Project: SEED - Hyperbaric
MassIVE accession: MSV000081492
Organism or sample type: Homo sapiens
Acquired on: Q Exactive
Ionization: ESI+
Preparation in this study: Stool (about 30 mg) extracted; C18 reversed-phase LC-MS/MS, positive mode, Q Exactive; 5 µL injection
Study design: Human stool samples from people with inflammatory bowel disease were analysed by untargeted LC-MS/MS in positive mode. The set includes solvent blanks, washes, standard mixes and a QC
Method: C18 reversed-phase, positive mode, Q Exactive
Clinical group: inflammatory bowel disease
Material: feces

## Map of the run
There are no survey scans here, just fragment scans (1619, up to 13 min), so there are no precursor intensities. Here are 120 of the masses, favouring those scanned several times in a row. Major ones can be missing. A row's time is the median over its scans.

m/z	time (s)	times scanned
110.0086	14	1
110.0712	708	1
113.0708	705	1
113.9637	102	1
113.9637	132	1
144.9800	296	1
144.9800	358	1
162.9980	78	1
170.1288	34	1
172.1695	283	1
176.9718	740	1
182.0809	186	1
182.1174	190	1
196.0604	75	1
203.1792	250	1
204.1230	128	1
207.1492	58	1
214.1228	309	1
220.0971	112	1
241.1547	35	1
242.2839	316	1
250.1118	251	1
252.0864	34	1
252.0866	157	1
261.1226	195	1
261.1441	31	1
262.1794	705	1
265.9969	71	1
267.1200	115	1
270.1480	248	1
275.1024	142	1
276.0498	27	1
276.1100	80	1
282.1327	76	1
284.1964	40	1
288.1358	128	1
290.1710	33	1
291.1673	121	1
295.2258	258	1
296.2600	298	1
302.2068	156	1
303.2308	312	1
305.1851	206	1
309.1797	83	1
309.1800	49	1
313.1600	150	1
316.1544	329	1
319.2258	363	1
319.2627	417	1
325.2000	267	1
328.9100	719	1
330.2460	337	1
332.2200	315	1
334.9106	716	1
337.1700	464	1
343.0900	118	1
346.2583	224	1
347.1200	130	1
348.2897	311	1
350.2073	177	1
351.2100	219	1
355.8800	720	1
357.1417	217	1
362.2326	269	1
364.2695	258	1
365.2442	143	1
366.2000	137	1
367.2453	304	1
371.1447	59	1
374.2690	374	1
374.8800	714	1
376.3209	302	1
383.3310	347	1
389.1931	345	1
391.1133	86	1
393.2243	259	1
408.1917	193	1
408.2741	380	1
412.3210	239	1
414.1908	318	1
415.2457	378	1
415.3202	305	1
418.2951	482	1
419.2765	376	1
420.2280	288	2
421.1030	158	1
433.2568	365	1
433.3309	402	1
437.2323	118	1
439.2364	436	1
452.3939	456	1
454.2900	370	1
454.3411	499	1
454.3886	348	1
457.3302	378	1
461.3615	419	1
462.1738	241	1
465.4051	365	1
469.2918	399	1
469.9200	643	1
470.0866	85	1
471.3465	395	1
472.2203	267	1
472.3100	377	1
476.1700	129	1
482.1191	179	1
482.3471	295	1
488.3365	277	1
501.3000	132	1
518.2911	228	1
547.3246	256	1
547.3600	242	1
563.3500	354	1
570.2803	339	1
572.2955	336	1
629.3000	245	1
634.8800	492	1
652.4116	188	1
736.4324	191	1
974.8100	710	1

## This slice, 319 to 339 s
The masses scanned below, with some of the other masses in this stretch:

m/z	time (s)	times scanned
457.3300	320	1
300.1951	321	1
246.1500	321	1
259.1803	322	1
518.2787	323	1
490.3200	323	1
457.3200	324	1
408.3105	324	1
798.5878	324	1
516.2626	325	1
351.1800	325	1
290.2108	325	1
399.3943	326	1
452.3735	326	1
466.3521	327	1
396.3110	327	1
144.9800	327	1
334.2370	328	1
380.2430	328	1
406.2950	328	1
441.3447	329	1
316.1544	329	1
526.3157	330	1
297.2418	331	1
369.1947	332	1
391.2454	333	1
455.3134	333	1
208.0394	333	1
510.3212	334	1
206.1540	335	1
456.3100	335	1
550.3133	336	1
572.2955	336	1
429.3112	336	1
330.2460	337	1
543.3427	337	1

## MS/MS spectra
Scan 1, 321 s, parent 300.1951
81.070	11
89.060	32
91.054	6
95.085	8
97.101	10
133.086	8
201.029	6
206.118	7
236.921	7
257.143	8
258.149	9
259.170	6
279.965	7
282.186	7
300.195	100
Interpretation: Likely formula C19H25NO2 ([M+H]+, ion C19H26NO2+). Estimated probability 0.75.
Peaks: 81.070 = C6H9+; 91.054 = C7H7+; 95.085 = C7H11+; 97.101 = C7H13+; 206.118 = C12H16NO2+ loss of C7H10; 258.149 = C16H20NO2+ loss of C3H6; 259.170 = C17H23O2+ loss of C2H3N; 282.186 = C19H24NO+ loss of H2O; 300.195 = C19H26NO2+ (precursor)

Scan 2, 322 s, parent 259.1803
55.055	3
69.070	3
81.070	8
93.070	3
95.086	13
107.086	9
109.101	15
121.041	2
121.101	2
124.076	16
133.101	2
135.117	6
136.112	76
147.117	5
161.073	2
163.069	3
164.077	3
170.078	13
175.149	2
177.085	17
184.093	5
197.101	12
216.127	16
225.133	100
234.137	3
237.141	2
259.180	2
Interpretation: Fragments with one fitting formula: 147.117 C11H15+, 136.112 C9H14N+, 135.117 C10H15+, 124.076 C7H10NO+, 109.101 C8H13+, 107.086 C8H11+, 95.086 C7H11+, 81.070 C6H9+.

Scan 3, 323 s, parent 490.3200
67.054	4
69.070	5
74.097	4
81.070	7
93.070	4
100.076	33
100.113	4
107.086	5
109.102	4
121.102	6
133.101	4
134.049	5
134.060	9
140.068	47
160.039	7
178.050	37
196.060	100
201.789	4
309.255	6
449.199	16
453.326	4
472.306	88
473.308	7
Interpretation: Fragments with one fitting formula: 121.102 C9H13+, 107.086 C8H11+, 100.076 C5H10NO+, 81.070 C6H9+.

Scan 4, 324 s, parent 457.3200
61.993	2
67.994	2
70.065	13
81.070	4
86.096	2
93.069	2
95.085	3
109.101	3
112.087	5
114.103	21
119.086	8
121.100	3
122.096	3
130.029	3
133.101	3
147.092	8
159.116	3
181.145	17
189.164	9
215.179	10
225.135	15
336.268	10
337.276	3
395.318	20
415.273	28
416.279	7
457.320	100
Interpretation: Neutral losses: C3H6 to 415.273. Fragments with one fitting formula: 159.116 C12H15+, 147.092 C9H11N2+, 133.101 C10H13+, 122.096 C8H12N+, 119.086 C9H11+, 114.103 C5H12N3+, 112.087 C5H10N3+, 109.101 C8H13+, 95.085 C7H11+, 93.069 C7H9+, 86.096 C5H12N+, 81.070 C6H9+, 70.065 C4H8N+.

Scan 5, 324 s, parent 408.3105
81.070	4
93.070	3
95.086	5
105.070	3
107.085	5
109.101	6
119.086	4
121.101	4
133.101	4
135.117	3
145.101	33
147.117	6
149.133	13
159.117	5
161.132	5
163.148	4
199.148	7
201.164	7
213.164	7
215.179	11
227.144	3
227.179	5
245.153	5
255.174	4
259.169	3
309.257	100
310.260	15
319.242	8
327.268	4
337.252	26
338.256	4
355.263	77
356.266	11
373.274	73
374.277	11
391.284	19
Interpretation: Tentative: 12-Ketolithocholic acid (C24H38O4, [M+NH4]+), CC(CCC(=O)O)C1CCC2C3CCC4CC(O)CCC4(C)C3CC(=O)C12C, or a close isomer.
Peaks: 81.070 = C6H9+; 93.070 = C7H9+; 95.086 = C7H11+; 105.070 = C8H9+; 107.085 = C8H11+; 109.101 = C8H13+; 119.086 = C9H11+; 121.101 = C9H13+; 133.101 = C10H13+; 135.117 = C10H15+; 145.101 = C11H13+; 147.117 = C11H15+; 149.133 = C11H17+; 159.117 = C12H15+; 161.132 = C12H17+; 163.148 = C12H19+; 199.148 = C15H19+; 201.164 = C15H21+; 213.164 = C16H21+; 215.179 = C16H23+ loss of C8H19NO4; 309.257 = C23H33+; 337.252 = C24H33O+; 355.263 = C24H35O2+ loss of 2 H2O + NH3; 373.274 = C24H37O3+ loss of H2O + NH3; 391.284 = C24H39O4+ loss of NH3

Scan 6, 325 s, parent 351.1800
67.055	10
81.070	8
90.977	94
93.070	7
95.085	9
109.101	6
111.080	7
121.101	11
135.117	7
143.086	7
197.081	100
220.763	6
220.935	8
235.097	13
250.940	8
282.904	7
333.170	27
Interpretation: Tentative composition C19H27O6+. Estimated probability 0.79.
Peaks: 67.055 = C5H7+; 81.070 = C6H9+; 93.070 = C7H9+; 95.085 = C7H11+; 109.101 = C8H13+; 111.080 = C7H11O+; 121.101 = C9H13+; 135.117 = C10H15+; 143.086 = C11H11+; 197.081 = C10H13O4+ loss of C9H14O2; 235.097 = C13H15O4+ loss of C6H12O2; 333.170 = C19H25O5+ loss of H2O

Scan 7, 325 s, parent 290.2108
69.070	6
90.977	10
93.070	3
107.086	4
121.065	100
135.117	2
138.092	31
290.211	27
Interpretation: Ion formula C18H28NO2+; adduct and structure open. Estimated probability 1.00.
Peaks: 69.070 = C5H9+; 107.086 = C8H11+ loss of C10H17NO2; 121.065 = C8H9O+ loss of C10H19NO; 138.092 = C8H12NO+ loss of C10H16O; 290.211 = C18H28NO2+ (precursor)

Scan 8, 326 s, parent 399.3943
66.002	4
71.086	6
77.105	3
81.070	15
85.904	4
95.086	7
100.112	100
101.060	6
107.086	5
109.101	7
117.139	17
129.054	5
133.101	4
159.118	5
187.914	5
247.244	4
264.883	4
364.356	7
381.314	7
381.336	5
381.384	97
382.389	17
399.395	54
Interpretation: Likely formula C24H50N2O2 ([M+H]+, ion C24H51N2O2+). Estimated probability 0.97. Class: Fatty Acyls.
Peaks: 71.086 = C5H11+; 81.070 = C6H9+; 95.086 = C7H11+; 100.112 = C6H14N+; 101.060 = C5H9O2+; 107.086 = C8H11+; 109.101 = C8H13+; 117.139 = C6H17N2+; 133.101 = C10H13+; 364.356 = C24H46NO+ loss of H2O + NH3; 381.384 = C24H49N2O+ loss of H2O; 399.395 = C24H51N2O2+ (precursor)

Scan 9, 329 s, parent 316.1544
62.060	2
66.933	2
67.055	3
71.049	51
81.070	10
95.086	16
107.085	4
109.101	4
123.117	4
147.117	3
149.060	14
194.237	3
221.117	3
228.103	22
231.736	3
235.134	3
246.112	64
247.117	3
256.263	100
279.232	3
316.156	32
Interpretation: Likely formula C18H21NO4 ([M+H]+, ion C18H22NO4+). Estimated probability 0.71.
Peaks: 71.049 = C4H7O+; 81.070 = C6H9+; 95.086 = C7H11+; 123.117 = C9H15+ loss of C9H7NO4; 149.060 = C9H9O2+ loss of C9H13NO2; 246.112 = C14H16NO3+ loss of C4H6O; 316.156 = C18H22NO4+ (precursor)

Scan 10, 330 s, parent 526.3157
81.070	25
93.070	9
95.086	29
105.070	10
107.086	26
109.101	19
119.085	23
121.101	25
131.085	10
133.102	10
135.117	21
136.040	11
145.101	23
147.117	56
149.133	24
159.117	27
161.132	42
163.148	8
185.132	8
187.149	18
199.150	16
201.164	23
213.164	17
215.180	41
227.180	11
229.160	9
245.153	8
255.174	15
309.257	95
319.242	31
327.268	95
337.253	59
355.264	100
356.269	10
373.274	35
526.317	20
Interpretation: Likely formula C31H45NO7 ([M+H-H2O]+, ion C31H44NO6+). This scan alone may not settle the call. Estimated probability 0.75.
Chance of each structure for C31H45NO7 [M+H-H2O]+: CC(CCC(=O)Nc1ccc(O)c(C(=O)O)c1)C1CCC2C3C(O)CC4CC(O)CCC4(C)C3CC(O)C12C (in silico) 14%; not listed 86%
Peaks: 81.070 = C6H9+; 93.070 = C7H9+; 95.086 = C7H11+; 105.070 = C8H9+; 107.086 = C8H11+; 109.101 = C8H13+; 119.085 = C9H11+; 121.101 = C9H13+; 131.085 = C10H11+; 133.102 = C10H13+; 135.117 = C10H15+; 136.040 = C7H6NO2+; 145.101 = C11H13+; 147.117 = C11H15+; 149.133 = C11H17+; 159.117 = C12H15+; 161.132 = C12H17+; 163.148 = C12H19+; 185.132 = C14H17+; 187.149 = C14H19+; 201.164 = C15H21+; 213.164 = C16H21+; 215.180 = C16H23+; 227.180 = C17H23+; 245.153 = C16H21O2+; 255.174 = C18H23O+; 309.257 = C23H33+; 319.242 = C24H31+; 327.268 = C23H35O+ loss of C8H9NO5; 337.253 = C24H33O+ loss of C7H11NO5; 355.264 = C24H35O2+ loss of C7H9NO4; 373.274 = C24H37O3+ loss of C7H7NO3; 526.317 = C31H44NO6+ (precursor)

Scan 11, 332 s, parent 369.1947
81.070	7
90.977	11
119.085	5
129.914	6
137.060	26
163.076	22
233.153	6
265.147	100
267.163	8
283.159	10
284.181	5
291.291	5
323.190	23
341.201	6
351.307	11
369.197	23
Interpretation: Tentative formulas, best first: C17H29N4O3S+, score 0.64; C16H35O5P2+, score 0.20; C16H33O7S+, score 0.15. If right, neutral C17H28N4O3S, [M+H]+. Under C17H29N4O3S+: assigned product ions: 341.201 C16H29N4O2S+, 323.190 C16H27N4OS+, 283.159 C13H23N4OS+, 267.163 C13H23N4S+, 265.147 C13H21N4S+, 233.153 C15H21O2+, 163.076 C10H11O2+, 137.060 C8H9O2+, 119.085 C9H11+, 81.070 C6H9+. Neutral losses: CH2O2 to 323.190.

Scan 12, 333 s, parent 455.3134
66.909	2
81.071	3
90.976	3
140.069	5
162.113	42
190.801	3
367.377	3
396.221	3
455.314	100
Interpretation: Fragments with one fitting formula: 162.113 C7H16NO3+, 81.071 C6H9+.

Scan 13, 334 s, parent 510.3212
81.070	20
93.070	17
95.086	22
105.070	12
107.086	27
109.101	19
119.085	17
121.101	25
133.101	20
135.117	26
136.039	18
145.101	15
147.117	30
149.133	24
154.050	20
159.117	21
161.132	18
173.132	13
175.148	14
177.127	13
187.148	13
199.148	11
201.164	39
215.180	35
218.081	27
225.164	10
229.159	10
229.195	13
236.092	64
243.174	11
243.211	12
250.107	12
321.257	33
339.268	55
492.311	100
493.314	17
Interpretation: Tentative composition C31H44NO5+. Estimated probability 0.70.
Peaks: 81.070 = C6H9+; 93.070 = C7H9+; 95.086 = C7H11+; 105.070 = C8H9+; 107.086 = C8H11+; 109.101 = C8H13+; 119.085 = C9H11+; 121.101 = C9H13+; 133.101 = C10H13+; 135.117 = C10H15+; 136.039 = C7H6NO2+; 145.101 = C11H13+; 147.117 = C11H15+; 149.133 = C11H17+; 154.050 = C7H8NO3+; 159.117 = C12H15+; 161.132 = C12H17+; 173.132 = C13H17+; 175.148 = C13H19+; 177.127 = C12H17O+; 187.148 = C14H19+; 199.148 = C15H19+; 201.164 = C15H21+; 215.180 = C16H23+; 218.081 = C12H12NO3+; 225.164 = C17H21+; 229.159 = C16H21O+; 229.195 = C17H25+; 236.092 = C12H14NO4+; 243.174 = C17H23O+; 243.211 = C18H27+; 250.107 = C13H16NO4+; 321.257 = C24H33+ loss of C7H11NO5; 339.268 = C24H35O+ loss of C7H9NO4; 492.311 = C31H42NO4+ loss of H2O

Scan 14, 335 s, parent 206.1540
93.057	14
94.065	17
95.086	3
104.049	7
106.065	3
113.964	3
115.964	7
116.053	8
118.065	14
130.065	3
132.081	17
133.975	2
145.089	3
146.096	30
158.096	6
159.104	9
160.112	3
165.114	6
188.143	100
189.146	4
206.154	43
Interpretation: Likely formula C13H19NO ([M+H]+, ion C13H20NO+). Estimated probability 0.97.
Peaks: 93.057 = C6H7N+•; 94.065 = C6H8N+ loss of C7H12O; 104.049 = C7H6N+ loss of C6H14O; 118.065 = C8H8N+ loss of C5H12O; 132.081 = C9H10N+ loss of C4H10O; 146.096 = C10H12N+ loss of C3H8O; 158.096 = C11H12N+; 188.143 = C13H18N+ loss of H2O; 206.154 = C13H20NO+ (precursor)

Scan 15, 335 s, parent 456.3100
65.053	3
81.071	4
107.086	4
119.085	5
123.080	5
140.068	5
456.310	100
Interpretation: Tentative composition C28H42NO4+. Estimated probability 0.67.
Peaks: 81.071 = C6H9+; 107.086 = C8H11+; 119.085 = C9H11+; 123.080 = C8H11O+; 456.310 = C28H42NO4+ (precursor)

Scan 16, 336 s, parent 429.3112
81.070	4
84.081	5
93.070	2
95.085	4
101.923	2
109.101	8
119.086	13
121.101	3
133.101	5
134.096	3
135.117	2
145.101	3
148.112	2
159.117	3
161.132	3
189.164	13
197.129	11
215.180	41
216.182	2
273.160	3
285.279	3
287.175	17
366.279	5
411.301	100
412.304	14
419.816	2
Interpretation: Likely formula C26H40N2O3 ([M+H]+, ion C26H41N2O3+). Estimated probability 0.82.
Peaks: 84.081 = C5H10N+; 95.085 = C7H11+; 109.101 = C8H13+; 119.086 = C9H11+; 133.101 = C10H13+; 189.164 = C14H21+; 197.129 = C10H17N2O2+; 215.180 = C16H23+; 287.175 = C17H23N2O2+ loss of C9H18O; 366.279 = C25H36NO+ loss of CH5NO2; 411.301 = C26H39N2O2+ loss of H2O

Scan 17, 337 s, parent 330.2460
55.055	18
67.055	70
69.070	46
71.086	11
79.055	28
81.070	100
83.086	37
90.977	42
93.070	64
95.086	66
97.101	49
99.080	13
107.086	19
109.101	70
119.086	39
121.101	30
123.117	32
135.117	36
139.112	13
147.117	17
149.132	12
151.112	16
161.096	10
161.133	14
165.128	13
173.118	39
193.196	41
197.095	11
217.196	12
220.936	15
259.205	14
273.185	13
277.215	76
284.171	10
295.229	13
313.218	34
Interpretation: Tentative formulas, best first: C18H36NO2S+, score 0.39. Fragments with one fitting formula: 139.112 C9H15O+, 123.117 C9H15+, 121.101 C9H13+, 119.086 C9H11+, 109.101 C8H13+, 107.086 C8H11+, 99.080 C6H11O+, 97.101 C7H13+, 95.086 C7H11+, 93.070 C7H9+, 83.086 C6H11+, 81.070 C6H9+, 79.055 C6H7+, 71.086 C5H11+, 69.070 C5H9+, 67.055 C5H7+, 55.055 C4H7+.

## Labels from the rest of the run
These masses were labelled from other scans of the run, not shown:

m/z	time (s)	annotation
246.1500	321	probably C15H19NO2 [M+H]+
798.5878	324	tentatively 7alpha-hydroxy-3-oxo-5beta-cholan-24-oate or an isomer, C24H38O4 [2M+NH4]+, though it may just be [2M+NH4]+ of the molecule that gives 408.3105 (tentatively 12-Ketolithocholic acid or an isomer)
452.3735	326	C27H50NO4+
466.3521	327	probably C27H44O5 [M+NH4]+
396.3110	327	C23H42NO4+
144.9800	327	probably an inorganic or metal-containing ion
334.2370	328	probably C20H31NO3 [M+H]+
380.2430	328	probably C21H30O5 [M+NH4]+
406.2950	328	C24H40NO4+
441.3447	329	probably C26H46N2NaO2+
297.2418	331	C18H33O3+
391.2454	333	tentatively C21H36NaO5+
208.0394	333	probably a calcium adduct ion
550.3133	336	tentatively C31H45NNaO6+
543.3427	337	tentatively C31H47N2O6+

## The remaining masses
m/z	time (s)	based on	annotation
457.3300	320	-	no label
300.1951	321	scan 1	probably C19H25NO2 [M+H]+
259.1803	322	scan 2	no label
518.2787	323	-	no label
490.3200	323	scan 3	no label
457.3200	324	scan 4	no label
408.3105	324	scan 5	tentatively 12-Ketolithocholic acid or an isomer, C24H38O4 [M+NH4]+
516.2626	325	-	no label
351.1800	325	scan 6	tentatively C19H27O6+
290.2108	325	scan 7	C18H28NO2+
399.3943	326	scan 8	probably C24H50N2O2 [M+H]+
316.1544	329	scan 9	probably C18H21NO4 [M+H]+
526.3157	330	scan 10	probably C31H45NO7 [M+H-H2O]+
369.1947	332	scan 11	no label
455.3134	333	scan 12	no label
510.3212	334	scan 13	tentatively C31H44NO5+
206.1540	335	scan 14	probably C13H19NO [M+H]+
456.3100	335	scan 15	tentatively C28H42NO4+
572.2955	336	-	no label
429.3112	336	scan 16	probably C26H40N2O3 [M+H]+
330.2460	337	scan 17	no label